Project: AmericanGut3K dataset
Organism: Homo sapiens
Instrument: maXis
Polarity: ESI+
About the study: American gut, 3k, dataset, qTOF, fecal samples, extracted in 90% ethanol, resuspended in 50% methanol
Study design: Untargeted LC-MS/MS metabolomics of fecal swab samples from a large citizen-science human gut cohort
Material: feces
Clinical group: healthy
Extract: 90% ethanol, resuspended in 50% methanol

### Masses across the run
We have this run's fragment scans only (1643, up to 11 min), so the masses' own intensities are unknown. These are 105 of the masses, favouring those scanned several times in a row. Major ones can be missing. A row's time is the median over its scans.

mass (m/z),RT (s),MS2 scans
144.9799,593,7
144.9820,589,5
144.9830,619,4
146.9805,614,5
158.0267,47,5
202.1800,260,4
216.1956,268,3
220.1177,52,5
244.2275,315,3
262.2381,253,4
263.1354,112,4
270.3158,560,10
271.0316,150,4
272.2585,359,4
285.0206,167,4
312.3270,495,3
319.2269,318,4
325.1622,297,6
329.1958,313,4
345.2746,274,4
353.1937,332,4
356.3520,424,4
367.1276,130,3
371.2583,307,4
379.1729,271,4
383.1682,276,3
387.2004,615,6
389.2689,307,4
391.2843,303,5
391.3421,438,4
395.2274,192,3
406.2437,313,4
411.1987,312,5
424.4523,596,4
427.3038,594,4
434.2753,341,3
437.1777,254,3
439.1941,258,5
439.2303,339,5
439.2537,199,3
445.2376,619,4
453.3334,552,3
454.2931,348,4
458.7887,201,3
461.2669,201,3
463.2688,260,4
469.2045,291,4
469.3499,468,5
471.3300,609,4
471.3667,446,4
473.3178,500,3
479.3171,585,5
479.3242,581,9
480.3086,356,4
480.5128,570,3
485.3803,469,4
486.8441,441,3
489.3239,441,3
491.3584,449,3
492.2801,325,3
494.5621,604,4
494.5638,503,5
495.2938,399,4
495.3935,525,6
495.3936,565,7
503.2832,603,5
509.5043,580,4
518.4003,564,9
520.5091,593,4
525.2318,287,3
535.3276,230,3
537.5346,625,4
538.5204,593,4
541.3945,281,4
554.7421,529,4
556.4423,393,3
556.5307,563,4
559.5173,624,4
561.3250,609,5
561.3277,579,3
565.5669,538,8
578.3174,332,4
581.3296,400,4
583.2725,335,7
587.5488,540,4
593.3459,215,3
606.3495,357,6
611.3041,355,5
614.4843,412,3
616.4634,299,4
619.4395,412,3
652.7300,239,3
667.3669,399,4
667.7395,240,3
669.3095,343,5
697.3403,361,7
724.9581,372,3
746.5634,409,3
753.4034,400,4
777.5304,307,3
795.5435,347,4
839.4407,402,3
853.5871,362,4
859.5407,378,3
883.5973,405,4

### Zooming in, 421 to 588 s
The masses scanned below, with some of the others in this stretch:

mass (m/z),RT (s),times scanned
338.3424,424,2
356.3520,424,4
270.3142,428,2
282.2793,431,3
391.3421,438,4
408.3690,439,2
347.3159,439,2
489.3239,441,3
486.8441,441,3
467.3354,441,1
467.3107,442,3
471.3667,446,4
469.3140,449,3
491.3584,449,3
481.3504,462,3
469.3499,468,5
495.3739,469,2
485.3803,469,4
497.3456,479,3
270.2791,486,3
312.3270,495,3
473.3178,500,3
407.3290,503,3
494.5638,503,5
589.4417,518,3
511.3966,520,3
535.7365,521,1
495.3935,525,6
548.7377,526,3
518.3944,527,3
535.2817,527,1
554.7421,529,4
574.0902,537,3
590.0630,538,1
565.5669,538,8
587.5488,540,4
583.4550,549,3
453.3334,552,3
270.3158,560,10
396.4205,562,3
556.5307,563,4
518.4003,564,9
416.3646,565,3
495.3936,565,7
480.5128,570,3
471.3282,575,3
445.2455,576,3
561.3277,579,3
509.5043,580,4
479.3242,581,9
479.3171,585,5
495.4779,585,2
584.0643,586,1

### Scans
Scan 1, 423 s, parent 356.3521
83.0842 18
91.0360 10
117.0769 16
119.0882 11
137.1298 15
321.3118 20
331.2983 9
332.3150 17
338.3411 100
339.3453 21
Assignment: Ion formula C22H46NO2+; adduct and structure open. This scan alone may not settle the call.

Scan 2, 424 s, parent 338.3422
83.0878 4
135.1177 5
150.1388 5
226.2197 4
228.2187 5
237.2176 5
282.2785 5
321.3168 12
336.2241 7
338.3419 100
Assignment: Best ion formula, uncertain: C22H44NO+.

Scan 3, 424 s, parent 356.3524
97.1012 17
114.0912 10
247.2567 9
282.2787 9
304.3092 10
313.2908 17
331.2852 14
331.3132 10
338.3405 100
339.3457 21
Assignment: Ion C22H46NO2+, likely [M+H]+ of C22H45NO2; structure open.
Peaks: 97.1012 C7H13+; 114.0912 C6H12NO+; 282.2787 C18H36NO+ (loss of C4H10O); 338.3405 C22H44NO+ (loss of H2O)

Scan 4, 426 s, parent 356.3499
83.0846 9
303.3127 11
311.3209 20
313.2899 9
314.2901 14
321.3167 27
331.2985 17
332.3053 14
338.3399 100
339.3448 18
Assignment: Ion formula C22H46NO2+; adduct and structure open. This scan alone may not settle the call.

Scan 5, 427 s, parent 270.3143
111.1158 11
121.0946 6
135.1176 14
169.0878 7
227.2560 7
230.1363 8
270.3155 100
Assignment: Best ion formula, uncertain: C18H40N+.

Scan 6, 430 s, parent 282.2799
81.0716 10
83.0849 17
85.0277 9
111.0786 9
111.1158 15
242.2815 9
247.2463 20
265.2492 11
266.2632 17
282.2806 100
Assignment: Best ion formula, uncertain: C18H36NO+.

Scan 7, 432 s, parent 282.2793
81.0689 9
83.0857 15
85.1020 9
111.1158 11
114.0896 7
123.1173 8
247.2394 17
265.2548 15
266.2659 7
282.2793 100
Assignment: Ion formula C18H36NO+; adduct and structure open. This scan alone may not settle the call.

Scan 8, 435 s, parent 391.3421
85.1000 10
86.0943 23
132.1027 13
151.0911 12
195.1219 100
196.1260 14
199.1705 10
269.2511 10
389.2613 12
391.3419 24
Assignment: Best ion formula, uncertain: C22H47O5+.
Peaks: 85.1000 C6H13+; 195.1219 C8H19O5+ (loss of C14H28); 391.3419 C22H47O5+ (precursor)
Candidates for C22H46O5 [M+H]+, with the chance of each: 37% 2-[2-[2-(2-tetradecoxyethoxy)ethoxy]ethoxy]ethanol, CCCCCCCCCCCCCCOCCOCCOCCOCCO; 63% something else

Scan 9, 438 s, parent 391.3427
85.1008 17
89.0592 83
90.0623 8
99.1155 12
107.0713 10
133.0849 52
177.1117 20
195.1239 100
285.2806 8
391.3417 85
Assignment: Ion C22H47O5+, likely [M+H]+ of C22H46O5; structure open. This scan alone may not settle the call.
Peaks: 85.1008 C6H13+; 391.3417 C22H47O5+ (precursor)
Candidates for C22H46O5 [M+H]+, with the chance of each: 29% 2-[2-[2-(2-tetradecoxyethoxy)ethoxy]ethoxy]ethanol, CCCCCCCCCCCCCCOCCOCCOCCOCCO; 4% 2-[2-[2-(2-tetradecan-6-yloxyethoxy)ethoxy]ethoxy]ethanol, CCCCCCCCC(CCCCC)OCCOCCOCCOCCO; 67% something else

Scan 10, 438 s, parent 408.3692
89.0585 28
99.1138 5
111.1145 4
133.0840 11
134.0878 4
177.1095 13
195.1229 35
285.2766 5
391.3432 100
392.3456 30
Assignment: Elutes with scan 9, and the two masses fit one molecule, C22H46O5, as [M+H]+ there and [M+NH4]+ here. The ion is then C22H50NO5+.
Peaks: 195.1229 C8H19O5+; 391.3432 C22H47O5+ (loss of NH3)
Candidates for C22H46O5 [M+NH4]+, with the chance of each: 24% 2-[2-[2-(2-tetradecoxyethoxy)ethoxy]ethoxy]ethanol, CCCCCCCCCCCCCCOCCOCCOCCOCCO; 76% something else

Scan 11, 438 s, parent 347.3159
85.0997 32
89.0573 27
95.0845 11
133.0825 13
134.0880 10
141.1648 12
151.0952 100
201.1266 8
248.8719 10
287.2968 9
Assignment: Best ion formula, uncertain: C20H43O4+. This scan alone may not settle the call.
Peaks: 95.0845 C7H11+; 151.0952 C6H15O4+ (loss of C14H28)
Candidates for C20H42O4 [M+H]+, with the chance of each: 25% 2-[2-(2-tetradecoxyethoxy)ethoxy]ethanol, CCCCCCCCCCCCCCOCCOCCOCCO; 75% something else

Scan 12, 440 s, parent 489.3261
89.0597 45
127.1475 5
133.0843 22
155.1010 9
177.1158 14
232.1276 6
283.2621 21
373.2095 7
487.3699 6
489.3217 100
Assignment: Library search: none. No formula scored well. Low-mass fragments fit 127.1475 C9H19+, 89.0597 C4H9O2+.

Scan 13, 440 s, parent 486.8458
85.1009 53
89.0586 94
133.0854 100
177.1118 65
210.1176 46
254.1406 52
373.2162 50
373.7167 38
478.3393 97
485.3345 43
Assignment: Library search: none. No formula scored well. Low-mass fragments fit 89.0586 C4H9O2+, 85.1009 C6H13+.

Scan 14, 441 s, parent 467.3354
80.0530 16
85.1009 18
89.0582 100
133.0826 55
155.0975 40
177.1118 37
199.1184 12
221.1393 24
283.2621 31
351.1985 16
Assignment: Best ion formula, uncertain: C27H47O6+.

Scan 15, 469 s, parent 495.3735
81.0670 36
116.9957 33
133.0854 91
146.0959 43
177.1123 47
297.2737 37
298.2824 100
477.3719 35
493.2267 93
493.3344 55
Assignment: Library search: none. No formula scored well. Low-mass fragments fit 146.0959 C10H12N+.

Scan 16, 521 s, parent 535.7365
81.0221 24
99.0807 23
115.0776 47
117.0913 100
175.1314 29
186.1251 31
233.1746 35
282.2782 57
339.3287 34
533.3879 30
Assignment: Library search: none. No formula scored well. Low-mass fragments fit 117.0913 C6H13O2+, 99.0807 C6H11O+.

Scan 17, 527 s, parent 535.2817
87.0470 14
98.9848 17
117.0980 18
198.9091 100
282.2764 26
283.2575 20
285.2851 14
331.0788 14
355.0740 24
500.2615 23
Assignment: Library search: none. No formula scored well.

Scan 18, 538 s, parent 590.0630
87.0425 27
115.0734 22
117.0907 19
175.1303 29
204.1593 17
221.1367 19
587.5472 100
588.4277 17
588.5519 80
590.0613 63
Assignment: Likely inorganic or metal-containing ion. This scan alone may not settle the call.

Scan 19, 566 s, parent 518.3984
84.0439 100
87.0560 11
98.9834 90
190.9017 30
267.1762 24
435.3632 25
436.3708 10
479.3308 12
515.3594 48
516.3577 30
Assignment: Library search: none. No formula scored well. Low-mass fragments fit 87.0560 C3H7N2O+, 84.0439 C4H6NO+.

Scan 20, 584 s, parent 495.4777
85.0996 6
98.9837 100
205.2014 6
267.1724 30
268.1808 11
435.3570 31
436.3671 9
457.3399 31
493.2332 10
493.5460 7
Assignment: Best ion formula, uncertain: C32H63O3+. This scan alone may not settle the call.

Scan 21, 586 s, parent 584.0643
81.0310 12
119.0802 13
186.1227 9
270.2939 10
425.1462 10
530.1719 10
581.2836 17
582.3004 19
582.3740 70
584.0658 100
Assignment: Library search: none. No formula scored well. Low-mass fragments fit 119.0802 C4H11N2O2+.

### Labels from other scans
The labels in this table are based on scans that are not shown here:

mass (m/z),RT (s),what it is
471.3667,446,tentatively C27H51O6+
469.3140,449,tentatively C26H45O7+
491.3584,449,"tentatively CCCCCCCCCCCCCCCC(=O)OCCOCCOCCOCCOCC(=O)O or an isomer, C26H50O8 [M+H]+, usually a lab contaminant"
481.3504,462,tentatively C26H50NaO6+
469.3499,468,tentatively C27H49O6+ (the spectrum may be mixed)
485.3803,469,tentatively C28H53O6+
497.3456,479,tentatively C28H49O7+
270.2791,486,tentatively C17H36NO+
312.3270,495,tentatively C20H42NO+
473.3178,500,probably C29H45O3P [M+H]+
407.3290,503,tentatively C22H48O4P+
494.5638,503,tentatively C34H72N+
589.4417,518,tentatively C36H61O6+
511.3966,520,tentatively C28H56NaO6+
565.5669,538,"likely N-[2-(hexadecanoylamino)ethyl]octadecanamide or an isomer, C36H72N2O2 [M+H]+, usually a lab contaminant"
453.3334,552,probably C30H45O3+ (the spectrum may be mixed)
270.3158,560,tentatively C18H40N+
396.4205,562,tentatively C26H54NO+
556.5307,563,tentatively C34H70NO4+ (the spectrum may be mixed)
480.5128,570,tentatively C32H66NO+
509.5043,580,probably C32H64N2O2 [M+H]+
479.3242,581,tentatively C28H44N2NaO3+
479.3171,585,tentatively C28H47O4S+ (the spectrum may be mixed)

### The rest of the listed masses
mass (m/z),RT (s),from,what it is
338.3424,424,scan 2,tentatively C22H44NO+
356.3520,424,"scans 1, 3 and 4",probably C22H45NO2 [M+H]+
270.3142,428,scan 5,tentatively C18H40N+
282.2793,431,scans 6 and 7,tentatively C18H36NO+
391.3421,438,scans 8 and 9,probably C22H46O5 [M+H]+
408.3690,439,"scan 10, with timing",probably [M+NH4]+ of the molecule that gives 391.3421 (C22H46O5)
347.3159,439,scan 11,tentatively C20H43O4+
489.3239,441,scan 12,unassigned
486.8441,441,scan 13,unassigned
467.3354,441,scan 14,tentatively C27H47O6+
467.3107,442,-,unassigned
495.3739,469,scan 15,unassigned
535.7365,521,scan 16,unassigned
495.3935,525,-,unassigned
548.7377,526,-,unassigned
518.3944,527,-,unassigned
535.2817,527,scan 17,unassigned
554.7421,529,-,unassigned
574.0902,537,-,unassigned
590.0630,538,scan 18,probably an inorganic or metal-containing ion
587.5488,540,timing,"probably [M+Na]+ of the molecule that gives 565.5669 (likely N-[2-(hexadecanoylamino)ethyl]octadecanamide or an isomer), usually a lab contaminant"
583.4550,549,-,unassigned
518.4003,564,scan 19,unassigned
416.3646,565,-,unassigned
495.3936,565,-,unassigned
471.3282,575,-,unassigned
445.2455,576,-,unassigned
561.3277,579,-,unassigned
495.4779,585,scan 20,tentatively C32H63O3+
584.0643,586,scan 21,unassigned

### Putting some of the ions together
- At 438 s, 2 masses probably come from one molecule, C22H46O5: 391.3421 [M+H]+ and 408.3690 [M+NH4]+.
- At 538 s, 2 masses probably come from one molecule, likely N-[2-(hexadecanoylamino)ethyl]octadecanamide or an isomer (C36H72N2O2), usually a lab contaminant: 565.5669 [M+H]+ and 587.5488 [M+Na]+.